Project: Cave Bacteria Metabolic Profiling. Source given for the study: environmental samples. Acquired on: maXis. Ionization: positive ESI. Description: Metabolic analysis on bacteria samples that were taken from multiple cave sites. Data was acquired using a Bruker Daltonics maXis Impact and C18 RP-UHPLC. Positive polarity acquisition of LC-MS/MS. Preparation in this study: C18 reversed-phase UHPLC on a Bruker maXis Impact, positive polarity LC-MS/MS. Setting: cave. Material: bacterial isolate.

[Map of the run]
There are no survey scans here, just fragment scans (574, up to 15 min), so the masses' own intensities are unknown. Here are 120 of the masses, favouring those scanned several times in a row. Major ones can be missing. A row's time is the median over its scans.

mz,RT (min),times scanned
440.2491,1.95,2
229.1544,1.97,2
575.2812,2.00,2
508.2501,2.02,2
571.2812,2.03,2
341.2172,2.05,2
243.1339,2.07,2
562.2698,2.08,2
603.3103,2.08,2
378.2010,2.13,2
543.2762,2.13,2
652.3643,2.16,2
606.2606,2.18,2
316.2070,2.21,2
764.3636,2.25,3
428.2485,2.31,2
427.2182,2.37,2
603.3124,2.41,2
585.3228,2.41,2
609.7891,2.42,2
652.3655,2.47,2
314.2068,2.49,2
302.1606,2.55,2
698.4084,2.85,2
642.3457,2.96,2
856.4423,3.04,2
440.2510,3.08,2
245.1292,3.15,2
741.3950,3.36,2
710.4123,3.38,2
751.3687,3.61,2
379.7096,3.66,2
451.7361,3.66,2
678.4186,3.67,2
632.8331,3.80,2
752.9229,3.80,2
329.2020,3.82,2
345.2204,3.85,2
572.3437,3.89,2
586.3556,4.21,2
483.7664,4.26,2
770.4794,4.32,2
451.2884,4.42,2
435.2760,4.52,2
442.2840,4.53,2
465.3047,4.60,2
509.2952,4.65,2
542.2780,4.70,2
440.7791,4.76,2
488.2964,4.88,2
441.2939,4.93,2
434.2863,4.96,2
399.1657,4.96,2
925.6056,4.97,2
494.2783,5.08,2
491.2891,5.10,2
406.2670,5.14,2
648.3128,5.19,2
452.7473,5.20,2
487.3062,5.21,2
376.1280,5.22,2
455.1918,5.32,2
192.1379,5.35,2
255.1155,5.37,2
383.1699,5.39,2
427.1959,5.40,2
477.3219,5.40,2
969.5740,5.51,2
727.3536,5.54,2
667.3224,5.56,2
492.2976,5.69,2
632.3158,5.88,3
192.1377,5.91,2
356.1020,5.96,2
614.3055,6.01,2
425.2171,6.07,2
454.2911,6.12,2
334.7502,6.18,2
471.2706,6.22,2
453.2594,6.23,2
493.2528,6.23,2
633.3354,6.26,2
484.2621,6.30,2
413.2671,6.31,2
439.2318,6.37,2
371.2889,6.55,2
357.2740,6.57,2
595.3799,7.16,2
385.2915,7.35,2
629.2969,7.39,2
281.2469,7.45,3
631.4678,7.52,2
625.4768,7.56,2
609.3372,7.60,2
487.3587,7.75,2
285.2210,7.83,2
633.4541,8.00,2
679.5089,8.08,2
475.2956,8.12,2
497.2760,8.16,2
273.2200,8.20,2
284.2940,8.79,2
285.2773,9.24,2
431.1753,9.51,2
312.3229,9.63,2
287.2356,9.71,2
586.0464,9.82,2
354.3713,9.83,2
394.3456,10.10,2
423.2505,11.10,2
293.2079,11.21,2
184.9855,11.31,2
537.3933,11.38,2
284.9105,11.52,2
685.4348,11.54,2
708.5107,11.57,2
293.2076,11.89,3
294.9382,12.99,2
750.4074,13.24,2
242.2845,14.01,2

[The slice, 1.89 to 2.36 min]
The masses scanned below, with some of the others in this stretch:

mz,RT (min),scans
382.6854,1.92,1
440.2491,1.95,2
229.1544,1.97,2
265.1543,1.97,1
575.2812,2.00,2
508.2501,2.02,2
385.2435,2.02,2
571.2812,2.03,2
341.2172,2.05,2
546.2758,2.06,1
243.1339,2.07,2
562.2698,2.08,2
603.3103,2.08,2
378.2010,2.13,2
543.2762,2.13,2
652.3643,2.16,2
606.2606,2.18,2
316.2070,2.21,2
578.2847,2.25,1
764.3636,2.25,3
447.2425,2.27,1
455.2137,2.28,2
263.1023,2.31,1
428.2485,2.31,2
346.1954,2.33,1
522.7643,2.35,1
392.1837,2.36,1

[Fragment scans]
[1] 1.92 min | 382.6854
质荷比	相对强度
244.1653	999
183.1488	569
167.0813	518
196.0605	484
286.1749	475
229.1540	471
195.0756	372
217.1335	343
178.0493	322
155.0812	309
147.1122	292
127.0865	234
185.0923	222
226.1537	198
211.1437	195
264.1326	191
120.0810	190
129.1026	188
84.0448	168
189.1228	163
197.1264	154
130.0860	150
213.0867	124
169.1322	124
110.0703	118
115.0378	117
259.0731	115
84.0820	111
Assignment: Low-mass fragments fit 84.0820 C5H10N+.

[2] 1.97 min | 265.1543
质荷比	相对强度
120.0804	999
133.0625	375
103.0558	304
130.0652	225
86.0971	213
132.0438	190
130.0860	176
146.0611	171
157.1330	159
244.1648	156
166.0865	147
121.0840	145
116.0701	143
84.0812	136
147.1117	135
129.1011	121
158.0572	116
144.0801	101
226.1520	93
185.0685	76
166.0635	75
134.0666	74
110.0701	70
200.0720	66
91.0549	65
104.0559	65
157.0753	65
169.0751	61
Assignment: Ion C14H21N2O3+, likely [M+H]+ of C14H20N2O3; structure open. Confidence 0.80. Class: Carboxylic acids and derivatives.
Assigned peaks: 84.0812 = C5H10N+ loss of C9H11NO3; 86.0971 = C5H12N+ loss of C9H9NO3; 91.0549 = C7H7+ loss of C7H14N2O3; 103.0558 = C8H7+ loss of C6H14N2O3; 116.0701 = C5H10NO2+ loss of C9H11NO; 120.0804 = C8H10N+ loss of C6H11NO3; 129.1011 = C6H13N2O+ loss of C8H8O2; 130.0652 = C9H8N+ loss of C5H13NO3; 130.0860 = C6H12NO2+ loss of C8H9NO; 132.0438 = C8H6NO+ loss of C6H15NO2; 133.0625 = C4H9N2O3+ loss of C10H12; 144.0801 = C10H10N+ loss of C4H11NO3; 146.0611 = C9H8NO+ loss of C5H13NO2; 147.1117 = C6H15N2O2+ loss of C8H6O; 157.1330 = C8H17N2O+ loss of C6H4O2; 166.0635 = C12H8N+; 166.0865 = C9H12NO2+ loss of C5H9NO; 169.0751 = C11H9N2+

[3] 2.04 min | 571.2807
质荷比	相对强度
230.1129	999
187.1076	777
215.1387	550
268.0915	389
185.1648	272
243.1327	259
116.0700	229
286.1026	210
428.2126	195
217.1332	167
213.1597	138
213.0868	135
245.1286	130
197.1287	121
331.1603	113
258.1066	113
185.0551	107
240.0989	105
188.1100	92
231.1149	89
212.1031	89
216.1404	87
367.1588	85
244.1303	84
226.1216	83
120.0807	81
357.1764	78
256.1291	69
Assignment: Low-mass fragments fit 116.0700 C5H10NO2+. Candidate ion formulas, none certain: C22H43N4O13+, score 0.08.

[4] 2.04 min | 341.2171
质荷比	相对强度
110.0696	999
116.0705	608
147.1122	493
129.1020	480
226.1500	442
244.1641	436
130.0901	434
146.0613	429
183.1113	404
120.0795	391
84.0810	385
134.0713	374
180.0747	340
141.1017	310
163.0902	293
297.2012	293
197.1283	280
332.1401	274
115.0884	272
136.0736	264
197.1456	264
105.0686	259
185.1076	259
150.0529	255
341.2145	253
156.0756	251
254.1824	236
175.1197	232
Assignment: Low-mass fragments fit 116.0705 C5H10NO2+, 115.0884 C5H11N2O+, 84.0810 C5H10N+.

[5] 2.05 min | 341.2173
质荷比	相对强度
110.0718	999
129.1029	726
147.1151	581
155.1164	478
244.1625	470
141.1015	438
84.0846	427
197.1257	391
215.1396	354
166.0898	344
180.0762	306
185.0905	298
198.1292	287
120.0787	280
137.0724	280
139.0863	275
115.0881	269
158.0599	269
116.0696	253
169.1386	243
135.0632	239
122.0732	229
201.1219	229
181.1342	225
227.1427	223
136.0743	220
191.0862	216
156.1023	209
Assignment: Low-mass fragments fit 116.0696 C5H10NO2+, 115.0881 C5H11N2O+. Candidate ion formulas, none certain: C16H29N4O4+, score 0.09.

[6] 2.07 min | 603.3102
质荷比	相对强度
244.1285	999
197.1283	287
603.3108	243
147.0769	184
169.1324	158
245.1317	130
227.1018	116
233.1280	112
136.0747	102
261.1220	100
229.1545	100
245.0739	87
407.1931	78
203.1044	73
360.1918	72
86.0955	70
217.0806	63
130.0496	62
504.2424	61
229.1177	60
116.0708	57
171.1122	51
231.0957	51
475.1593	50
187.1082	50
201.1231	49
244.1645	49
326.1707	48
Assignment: Likely CC(C)C(N)C(=O)N1CCCC1C(=O)NC(Cc1ccc(O)cc1)C(=O)N1CCCC1C(=O)NC(CCC(N)=O)C(=O)O or a close isomer (C29H42N6O8, [M+H]+). Confidence 0.76. Class: Polypeptides.
Assigned peaks: 86.0955 = C5H12N+; 116.0708 = C5H10NO2+; 130.0496 = C5H8NO3+; 136.0747 = C8H10NO+; 147.0769 = C5H11N2O3+; 171.1122 = C8H15N2O2+; 187.1082 = C8H15N2O3+; 197.1283 = C10H17N2O2+; 201.1231 = C9H17N2O3+; 229.1545 = C11H21N2O3+; 233.1280 = C13H17N2O2+; 244.1285 = C10H18N3O4+; 244.1645 = C11H22N3O3+; 475.1593 = C20H23N6O8+ loss of C9H20; 504.2424 = C24H34N5O7+ loss of C5H9NO; 603.3108 = C29H43N6O8+ precursor

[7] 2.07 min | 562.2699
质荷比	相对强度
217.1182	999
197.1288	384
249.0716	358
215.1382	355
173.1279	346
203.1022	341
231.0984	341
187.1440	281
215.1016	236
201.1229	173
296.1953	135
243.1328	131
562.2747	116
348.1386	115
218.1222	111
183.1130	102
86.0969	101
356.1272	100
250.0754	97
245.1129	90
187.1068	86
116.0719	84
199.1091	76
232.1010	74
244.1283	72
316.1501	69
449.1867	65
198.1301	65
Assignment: Ion C23H40N5O11+, likely [M+H]+ of C23H39N5O11; structure open. A better scan would help confirm this. Confidence 0.93.
Assigned peaks: 86.0969 = C5H12N+; 116.0719 = C5H10NO2+; 173.1279 = C8H17N2O2+; 183.1130 = C9H15N2O2+; 187.1068 = C8H15N2O3+; 187.1440 = C9H19N2O2+; 197.1288 = C10H17N2O2+; 199.1091 = C9H15N2O3+; 201.1229 = C9H17N2O3+; 203.1022 = C8H15N2O4+; 215.1016 = C9H15N2O4+; 215.1382 = C10H19N2O3+; 217.1182 = C9H17N2O4+; 231.0984 = C9H15N2O5+; 244.1283 = C10H18N3O4+; 245.1129 = C10H17N2O5+; 356.1272 = C11H22N3O10+; 449.1867 = C17H29N4O10+ loss of C6H11NO; 562.2747 = C23H40N5O11+ precursor

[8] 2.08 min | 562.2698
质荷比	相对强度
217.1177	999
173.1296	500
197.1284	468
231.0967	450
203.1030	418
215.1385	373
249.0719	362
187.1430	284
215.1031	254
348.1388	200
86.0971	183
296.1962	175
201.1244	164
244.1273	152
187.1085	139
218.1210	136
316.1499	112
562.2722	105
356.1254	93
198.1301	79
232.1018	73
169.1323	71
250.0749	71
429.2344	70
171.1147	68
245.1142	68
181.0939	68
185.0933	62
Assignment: Ion C23H40N5O11+, likely [M+H]+ of C23H39N5O11; structure open. A better scan would help confirm this. Confidence 0.92.
Assigned peaks: 86.0971 = C5H12N+; 171.1147 = C8H15N2O2+; 173.1296 = C8H17N2O2+; 181.0939 = C4H13N4O4+; 185.0933 = C8H13N2O3+; 187.1085 = C8H15N2O3+; 187.1430 = C9H19N2O2+; 197.1284 = C10H17N2O2+; 201.1244 = C9H17N2O3+; 203.1030 = C8H15N2O4+; 215.1031 = C9H15N2O4+; 215.1385 = C10H19N2O3+; 217.1177 = C9H17N2O4+; 231.0967 = C9H15N2O5+; 245.1142 = C10H17N2O5+; 562.2722 = C23H40N5O11+ precursor

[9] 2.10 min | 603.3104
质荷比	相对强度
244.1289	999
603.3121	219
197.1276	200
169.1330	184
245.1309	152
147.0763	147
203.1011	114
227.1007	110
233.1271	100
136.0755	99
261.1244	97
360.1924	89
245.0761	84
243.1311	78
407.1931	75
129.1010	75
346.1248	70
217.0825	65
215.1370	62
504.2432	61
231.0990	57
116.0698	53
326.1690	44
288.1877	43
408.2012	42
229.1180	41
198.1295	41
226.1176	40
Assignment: [M+H]+ of C29H42N6O8; a weak lead is CC(C)C(N)C(=O)N1CCCC1C(=O)NC(Cc1ccc(O)cc1)C(=O)N1CCCC1C(=O)NC(CCC(N)=O)C(=O)O or something close to it. Confidence 0.67. Class: Polypeptides. A better scan would help confirm this.
Assigned peaks: 116.0698 = C5H10NO2+; 136.0755 = C8H10NO+; 147.0763 = C5H11N2O3+; 169.1330 = C9H17N2O+; 197.1276 = C10H17N2O2+; 226.1176 = C10H16N3O3+; 243.1311 = C6H19N4O6+; 244.1289 = C10H18N3O4+; 261.1244 = C14H17N2O3+; 504.2432 = C24H34N5O7+ loss of C5H9NO; 603.3121 = C29H43N6O8+ precursor

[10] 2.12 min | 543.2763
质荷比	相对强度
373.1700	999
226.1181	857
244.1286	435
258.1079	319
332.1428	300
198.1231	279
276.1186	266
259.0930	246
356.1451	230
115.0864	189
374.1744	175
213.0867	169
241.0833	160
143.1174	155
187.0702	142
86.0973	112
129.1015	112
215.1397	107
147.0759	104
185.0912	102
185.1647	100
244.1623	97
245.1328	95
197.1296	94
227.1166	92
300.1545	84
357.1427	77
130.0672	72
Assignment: Ion C23H39N6O9+, likely [M+H]+ of C23H38N6O9; structure open. Confidence 0.89.
Assigned peaks: 86.0973 = C5H12N+; 115.0864 = C5H11N2O+; 129.1015 = C6H13N2O+; 143.1174 = C7H15N2O+; 147.0759 = C5H11N2O3+; 185.0912 = C8H13N2O3+; 185.1647 = C10H21N2O+; 197.1296 = C10H17N2O2+; 198.1231 = C9H16N3O2+; 215.1397 = C10H19N2O3+; 226.1181 = C10H16N3O3+; 244.1286 = C10H18N3O4+; 258.1079 = C10H16N3O5+; 276.1186 = C10H18N3O6+; 357.1427 = C14H21N4O7+ loss of C9H18N2O2

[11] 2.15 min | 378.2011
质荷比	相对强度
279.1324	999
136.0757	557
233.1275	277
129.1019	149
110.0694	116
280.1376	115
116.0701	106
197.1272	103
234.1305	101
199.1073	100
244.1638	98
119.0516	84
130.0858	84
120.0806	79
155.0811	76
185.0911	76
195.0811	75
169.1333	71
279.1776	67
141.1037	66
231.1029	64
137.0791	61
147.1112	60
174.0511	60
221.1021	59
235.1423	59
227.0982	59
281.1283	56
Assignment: [M+H]+ of C19H27N3O5; a weak lead is Val-Pro-Tyr, CC(C)C(N)C(=O)N1CCCC1C(=O)NC(Cc1ccc(O)cc1)C(=O)O or something close to it. Confidence 0.50. Class: Carboxylic acids and derivatives.
Assigned peaks: 116.0701 = C5H10NO2+; 120.0806 = C8H10N+; 129.1019 = C6H13N2O+; 130.0858 = C6H12NO2+; 136.0757 = C8H10NO+; 141.1037 = C7H13N2O+; 147.1112 = C6H15N2O2+; 155.0811 = C7H11N2O2+; 169.1333 = C9H17N2O+; 174.0511 = C5H8N3O4+; 185.0911 = C8H13N2O3+ loss of C11H15NO2; 195.0811 = C14H11O+; 197.1272 = C10H17N2O2+ loss of C9H11NO3; 199.1073 = C9H15N2O3+ loss of C10H13NO2; 231.1029 = C14H15O3+ loss of C5H13N3O2; 233.1275 = C13H17N2O2+ loss of C6H11NO3; 235.1423 = C13H19N2O2+ loss of C6H9NO3; 244.1638 = C11H22N3O3+ loss of C8H6O2; 279.1324 = C14H19N2O4+ loss of C5H9NO; 281.1283 = C17H17N2O2+

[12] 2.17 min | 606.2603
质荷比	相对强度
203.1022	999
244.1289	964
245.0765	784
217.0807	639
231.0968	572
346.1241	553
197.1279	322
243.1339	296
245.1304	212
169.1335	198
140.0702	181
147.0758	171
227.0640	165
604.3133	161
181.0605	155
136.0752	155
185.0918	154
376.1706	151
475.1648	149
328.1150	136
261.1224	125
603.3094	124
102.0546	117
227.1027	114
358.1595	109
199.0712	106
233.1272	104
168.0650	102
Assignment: Ion C24H40N5O13+, likely [M+H]+ of C24H39N5O13; structure open. Confidence 0.81.
Assigned peaks: 102.0546 = C4H8NO2+; 136.0752 = C8H10NO+; 140.0702 = C7H10NO2+; 147.0758 = C5H11N2O3+; 168.0650 = C8H10NO3+; 169.1335 = C9H17N2O+; 181.0605 = C8H9N2O3+; 185.0918 = C8H13N2O3+; 197.1279 = C10H17N2O2+; 199.0712 = C8H11N2O4+; 203.1022 = C8H15N2O4+; 227.1027 = C10H15N2O4+; 231.0968 = C9H15N2O5+; 243.1339 = C11H19N2O4+; 244.1289 = C10H18N3O4+; 245.0765 = C9H13N2O6+; 475.1648 = C18H27N4O11+ loss of C6H13NO2

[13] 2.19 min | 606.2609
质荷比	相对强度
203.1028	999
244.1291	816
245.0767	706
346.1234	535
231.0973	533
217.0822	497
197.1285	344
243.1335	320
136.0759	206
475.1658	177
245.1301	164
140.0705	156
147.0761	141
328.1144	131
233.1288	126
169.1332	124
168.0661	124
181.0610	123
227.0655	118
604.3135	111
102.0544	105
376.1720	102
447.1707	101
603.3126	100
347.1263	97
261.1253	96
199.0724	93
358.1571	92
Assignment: Ion C24H40N5O13+, likely [M+H]+ of C24H39N5O13; structure open. Confidence 0.81.
Assigned peaks: 102.0544 = C4H8NO2+; 136.0759 = C8H10NO+; 140.0705 = C7H10NO2+; 147.0761 = C5H11N2O3+; 168.0661 = C8H10NO3+; 169.1332 = C9H17N2O+; 181.0610 = C8H9N2O3+; 197.1285 = C10H17N2O2+; 199.0724 = C8H11N2O4+; 203.1028 = C8H15N2O4+; 217.0822 = C8H13N2O5+; 227.0655 = C9H11N2O5+; 231.0973 = C9H15N2O5+; 233.1288 = C13H17N2O2+; 243.1335 = C11H19N2O4+; 244.1291 = C10H18N3O4+; 245.0767 = C9H13N2O6+; 447.1707 = C17H27N4O10+ loss of C7H13NO3

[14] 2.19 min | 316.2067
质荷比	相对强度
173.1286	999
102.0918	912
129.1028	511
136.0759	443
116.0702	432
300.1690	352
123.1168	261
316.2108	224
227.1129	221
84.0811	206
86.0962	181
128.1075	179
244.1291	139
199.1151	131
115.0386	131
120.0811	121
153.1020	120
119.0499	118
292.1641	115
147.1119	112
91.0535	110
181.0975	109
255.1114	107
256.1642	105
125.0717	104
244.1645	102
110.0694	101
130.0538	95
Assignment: Low-mass fragments fit 116.0702 C5H10NO2+, 86.0962 C5H12N+, 84.0811 C5H10N+.

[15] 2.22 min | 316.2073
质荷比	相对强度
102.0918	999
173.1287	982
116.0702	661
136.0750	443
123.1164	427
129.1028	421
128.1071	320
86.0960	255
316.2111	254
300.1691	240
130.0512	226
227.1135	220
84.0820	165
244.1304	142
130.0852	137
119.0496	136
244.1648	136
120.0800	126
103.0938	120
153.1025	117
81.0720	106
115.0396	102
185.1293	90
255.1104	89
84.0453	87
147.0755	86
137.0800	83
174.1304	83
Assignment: Low-mass fragments fit 116.0702 C5H10NO2+, 86.0960 C5H12N+, 84.0820 C5H10N+, 84.0453 C4H6NO+.

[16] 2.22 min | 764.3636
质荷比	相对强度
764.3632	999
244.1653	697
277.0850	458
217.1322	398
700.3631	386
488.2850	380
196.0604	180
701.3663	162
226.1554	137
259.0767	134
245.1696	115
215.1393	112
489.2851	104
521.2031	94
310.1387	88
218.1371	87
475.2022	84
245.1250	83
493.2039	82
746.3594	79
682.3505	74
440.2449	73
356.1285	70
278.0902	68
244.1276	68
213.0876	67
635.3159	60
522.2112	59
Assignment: Ion C35H54N7O10S+, likely [M+H]+ of C35H53N7O10S; structure open. Confidence 0.89. Class: Polypeptides.
Possible structures for C35H53N7O10S [M+H]+ (probability): CS(=O)CCC(NC(=O)C(N)CCC(=O)O)C(=O)N1CCCC1C(=O)NC(Cc1ccccc1)C(=O)N1CCCC1C(=O)NC(CCCCN)C(=O)O (in silico): 0.23; something else: 0.77
Assigned peaks: 215.1393 = C10H19N2O3+; 226.1554 = C11H20N3O2+; 244.1653 = C11H22N3O3+; 245.1250 = C9H17N4O4+; 746.3594 = C35H52N7O9S+ loss of H2O; 764.3632 = C35H54N7O10S+ precursor

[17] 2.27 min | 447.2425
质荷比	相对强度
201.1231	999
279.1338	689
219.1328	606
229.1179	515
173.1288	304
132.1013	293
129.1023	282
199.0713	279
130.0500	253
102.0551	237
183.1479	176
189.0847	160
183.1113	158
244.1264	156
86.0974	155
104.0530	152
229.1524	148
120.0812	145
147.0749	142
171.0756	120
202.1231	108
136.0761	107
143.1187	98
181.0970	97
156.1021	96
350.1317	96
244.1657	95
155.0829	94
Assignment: Ion C19H35N4O8+, likely [M+H]+ of C19H34N4O8; structure open. A better scan would help confirm this. Confidence 0.83.
Assigned peaks: 86.0974 = C5H12N+; 102.0551 = C4H8NO2+; 120.0812 = C8H10N+; 129.1023 = C6H13N2O+; 130.0500 = C5H8NO3+; 132.1013 = C6H14NO2+; 136.0761 = C8H10NO+; 143.1187 = C7H15N2O+; 147.0749 = C5H11N2O3+; 155.0829 = C7H11N2O2+; 156.1021 = C8H14NO2+; 171.0756 = C7H11N2O3+; 173.1288 = C8H17N2O2+; 181.0970 = C9H13N2O2+; 183.1113 = C9H15N2O2+; 183.1479 = C10H19N2O+; 199.0713 = C8H11N2O4+; 201.1231 = C9H17N2O3+; 202.1231 = C13H16NO+; 219.1328 = C9H19N2O4+; 229.1179 = C10H17N2O4+; 229.1524 = C11H21N2O3+; 244.1657 = C11H22N3O3+

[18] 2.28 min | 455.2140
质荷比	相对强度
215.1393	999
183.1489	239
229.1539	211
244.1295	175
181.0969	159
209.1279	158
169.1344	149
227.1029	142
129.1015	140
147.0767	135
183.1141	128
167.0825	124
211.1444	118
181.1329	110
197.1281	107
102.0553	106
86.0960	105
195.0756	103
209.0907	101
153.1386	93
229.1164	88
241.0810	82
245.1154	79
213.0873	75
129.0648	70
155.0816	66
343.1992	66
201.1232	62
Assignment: Ion C20H31N4O8+, likely [M+H]+ of C20H30N4O8; structure open. A better scan would help confirm this. Confidence 0.86.
Possible structures for C20H30N4O8 [M+H]+ (probability): CC(C)C(NC(=O)C1CCCN1C(=O)C(CCC(=O)O)NC(=O)C1CCC(=O)N1)C(=O)O (in silico): 0.13; something else: 0.87
Assigned peaks: 86.0960 = C5H12N+; 102.0553 = C4H8NO2+; 129.0648 = C5H9N2O2+; 129.1015 = C6H13N2O+; 147.0767 = C5H11N2O3+; 153.1386 = C9H17N2+; 155.0816 = C7H11N2O2+; 167.0825 = C8H11N2O2+; 169.1344 = C9H17N2O+; 181.0969 = C9H13N2O2+; 181.1329 = C10H17N2O+; 183.1141 = C9H15N2O2+; 183.1489 = C10H19N2O+; 195.0756 = C9H11N2O3+; 197.1281 = C10H17N2O2+; 201.1232 = C9H17N2O3+; 209.0907 = C10H13N2O3+; 209.1279 = C11H17N2O2+; 211.1444 = C11H19N2O2+; 213.0873 = C9H13N2O4+; 215.1393 = C10H19N2O3+; 227.1029 = C10H15N2O4+; 229.1539 = C11H21N2O3+; 241.0810 = C10H13N2O5+; 244.1295 = C10H18N3O4+; 343.1992 = C15H27N4O5+ loss of C5H4O3

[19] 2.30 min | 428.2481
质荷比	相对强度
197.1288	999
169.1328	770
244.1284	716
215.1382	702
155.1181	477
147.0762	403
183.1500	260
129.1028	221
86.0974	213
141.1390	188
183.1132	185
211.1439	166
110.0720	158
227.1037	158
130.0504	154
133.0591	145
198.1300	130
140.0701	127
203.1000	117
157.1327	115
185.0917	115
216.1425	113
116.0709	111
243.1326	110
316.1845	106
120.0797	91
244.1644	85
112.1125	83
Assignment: Ion C19H34N5O6+, likely [M+H]+ of C19H33N5O6; structure open. A better scan would help confirm this. Confidence 0.75.
Assigned peaks: 86.0974 = C5H12N+; 110.0720 = C5H8N3+; 112.1125 = C7H14N+; 116.0709 = C5H10NO2+; 120.0797 = C8H10N+; 129.1028 = C6H13N2O+; 130.0504 = C5H8NO3+; 140.0701 = C7H10NO2+; 141.1390 = C8H17N2+; 147.0762 = C5H11N2O3+; 155.1181 = C8H15N2O+; 157.1327 = C8H17N2O+; 169.1328 = C9H17N2O+; 183.1132 = C9H15N2O2+; 183.1500 = C10H19N2O+; 185.0917 = C8H13N2O3+; 197.1288 = C10H17N2O2+; 211.1439 = C11H19N2O2+; 215.1382 = C10H19N2O3+; 227.1037 = C10H15N2O4+; 244.1284 = C10H18N3O4+ loss of C9H16N2O2; 244.1644 = C11H22N3O3+ loss of C8H12N2O3; 316.1845 = C14H26N3O5+ loss of C5H8N2O

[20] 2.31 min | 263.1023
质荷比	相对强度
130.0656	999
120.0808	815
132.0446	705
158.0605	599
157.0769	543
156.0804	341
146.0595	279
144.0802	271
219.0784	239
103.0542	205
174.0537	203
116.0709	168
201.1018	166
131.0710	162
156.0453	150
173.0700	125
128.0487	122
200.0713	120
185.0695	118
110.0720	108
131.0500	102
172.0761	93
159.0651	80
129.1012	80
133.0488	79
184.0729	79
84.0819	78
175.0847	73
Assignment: Candidate ion formulas, none certain: C13H15N2O4+, score 0.73. If right, neutral C13H14N2O4, [M+H]+. Assuming C13H15N2O4+: peaks explained: 219.0784 C11H11N2O3+, 201.1018 C12H13N2O+, 200.0713 C12H10NO2+, 185.0695 C11H9N2O+, 174.0537 C10H8NO2+, 173.0700 C10H9N2O+, 172.0761 C11H10NO+, 158.0605 C10H8NO+, 157.0769 C10H9N2+, 156.0804 C11H10N+, 156.0453 C10H6NO+, 146.0595 C9H8NO+, 144.0802 C10H10N+, 132.0446 C8H6NO+, 131.0500 C9H7O+, 130.0656 C9H8N+, 128.0487 C9H6N+, 120.0808 C8H10N+, 116.0709 C5H10NO2+, 103.0542 C8H7+, 84.0819 C5H10N+.

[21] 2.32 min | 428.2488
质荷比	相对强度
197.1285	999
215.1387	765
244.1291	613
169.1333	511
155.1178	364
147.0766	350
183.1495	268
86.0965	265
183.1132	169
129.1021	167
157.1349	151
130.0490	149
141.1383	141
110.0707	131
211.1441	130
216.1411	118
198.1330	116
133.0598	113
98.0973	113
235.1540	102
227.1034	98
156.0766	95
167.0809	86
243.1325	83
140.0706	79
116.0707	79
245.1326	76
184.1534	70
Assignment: Ion C19H34N5O6+, likely [M+H]+ of C19H33N5O6; structure open. A better scan would help confirm this. Confidence 0.75.
Assigned peaks: 86.0965 = C5H12N+; 98.0973 = C6H12N+; 110.0707 = C5H8N3+; 116.0707 = C5H10NO2+; 129.1021 = C6H13N2O+; 130.0490 = C5H8NO3+; 133.0598 = C4H9N2O3+; 140.0706 = C7H10NO2+; 141.1383 = C8H17N2+; 147.0766 = C5H11N2O3+; 155.1178 = C8H15N2O+; 156.0766 = C6H10N3O2+; 157.1349 = C8H17N2O+; 167.0809 = C8H11N2O2+; 169.1333 = C9H17N2O+; 183.1132 = C9H15N2O2+; 183.1495 = C10H19N2O+; 197.1285 = C10H17N2O2+; 211.1441 = C11H19N2O2+; 215.1387 = C10H19N2O3+; 227.1034 = C10H15N2O4+; 244.1291 = C10H18N3O4+ loss of C9H16N2O2

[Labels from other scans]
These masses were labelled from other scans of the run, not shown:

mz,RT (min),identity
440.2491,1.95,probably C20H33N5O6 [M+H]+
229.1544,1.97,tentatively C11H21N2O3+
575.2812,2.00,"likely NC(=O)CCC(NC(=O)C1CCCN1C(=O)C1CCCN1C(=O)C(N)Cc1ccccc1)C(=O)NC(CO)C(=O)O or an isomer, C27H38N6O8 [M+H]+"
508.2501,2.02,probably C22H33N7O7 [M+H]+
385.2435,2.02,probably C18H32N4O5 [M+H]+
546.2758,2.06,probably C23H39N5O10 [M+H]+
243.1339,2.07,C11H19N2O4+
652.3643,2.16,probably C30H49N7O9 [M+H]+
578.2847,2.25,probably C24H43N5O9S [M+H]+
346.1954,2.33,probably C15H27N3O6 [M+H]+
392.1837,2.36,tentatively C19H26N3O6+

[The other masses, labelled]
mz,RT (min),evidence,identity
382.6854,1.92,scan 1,no label
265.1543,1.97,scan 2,probably C14H20N2O3 [M+H]+
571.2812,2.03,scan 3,no label
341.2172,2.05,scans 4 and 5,no label
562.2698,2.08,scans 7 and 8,probably C23H39N5O11 [M+H]+
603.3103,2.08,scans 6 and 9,"likely CC(C)C(N)C(=O)N1CCCC1C(=O)NC(Cc1ccc(O)cc1)C(=O)N1CCCC1C(=O)NC(CCC(N)=O)C(=O)O or an isomer, C29H42N6O8 [M+H]+"
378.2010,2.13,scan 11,"tentatively Val-Pro-Tyr or an isomer, C19H27N3O5 [M+H]+"
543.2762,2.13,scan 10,probably C23H38N6O9 [M+H]+
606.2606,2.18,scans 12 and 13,probably C24H39N5O13 [M+H]+
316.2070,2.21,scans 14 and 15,no label
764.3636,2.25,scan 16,probably C35H53N7O10S [M+H]+
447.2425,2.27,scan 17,probably C19H34N4O8 [M+H]+
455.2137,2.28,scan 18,probably C20H30N4O8 [M+H]+
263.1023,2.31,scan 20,no label
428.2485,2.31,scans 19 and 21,probably C19H33N5O6 [M+H]+
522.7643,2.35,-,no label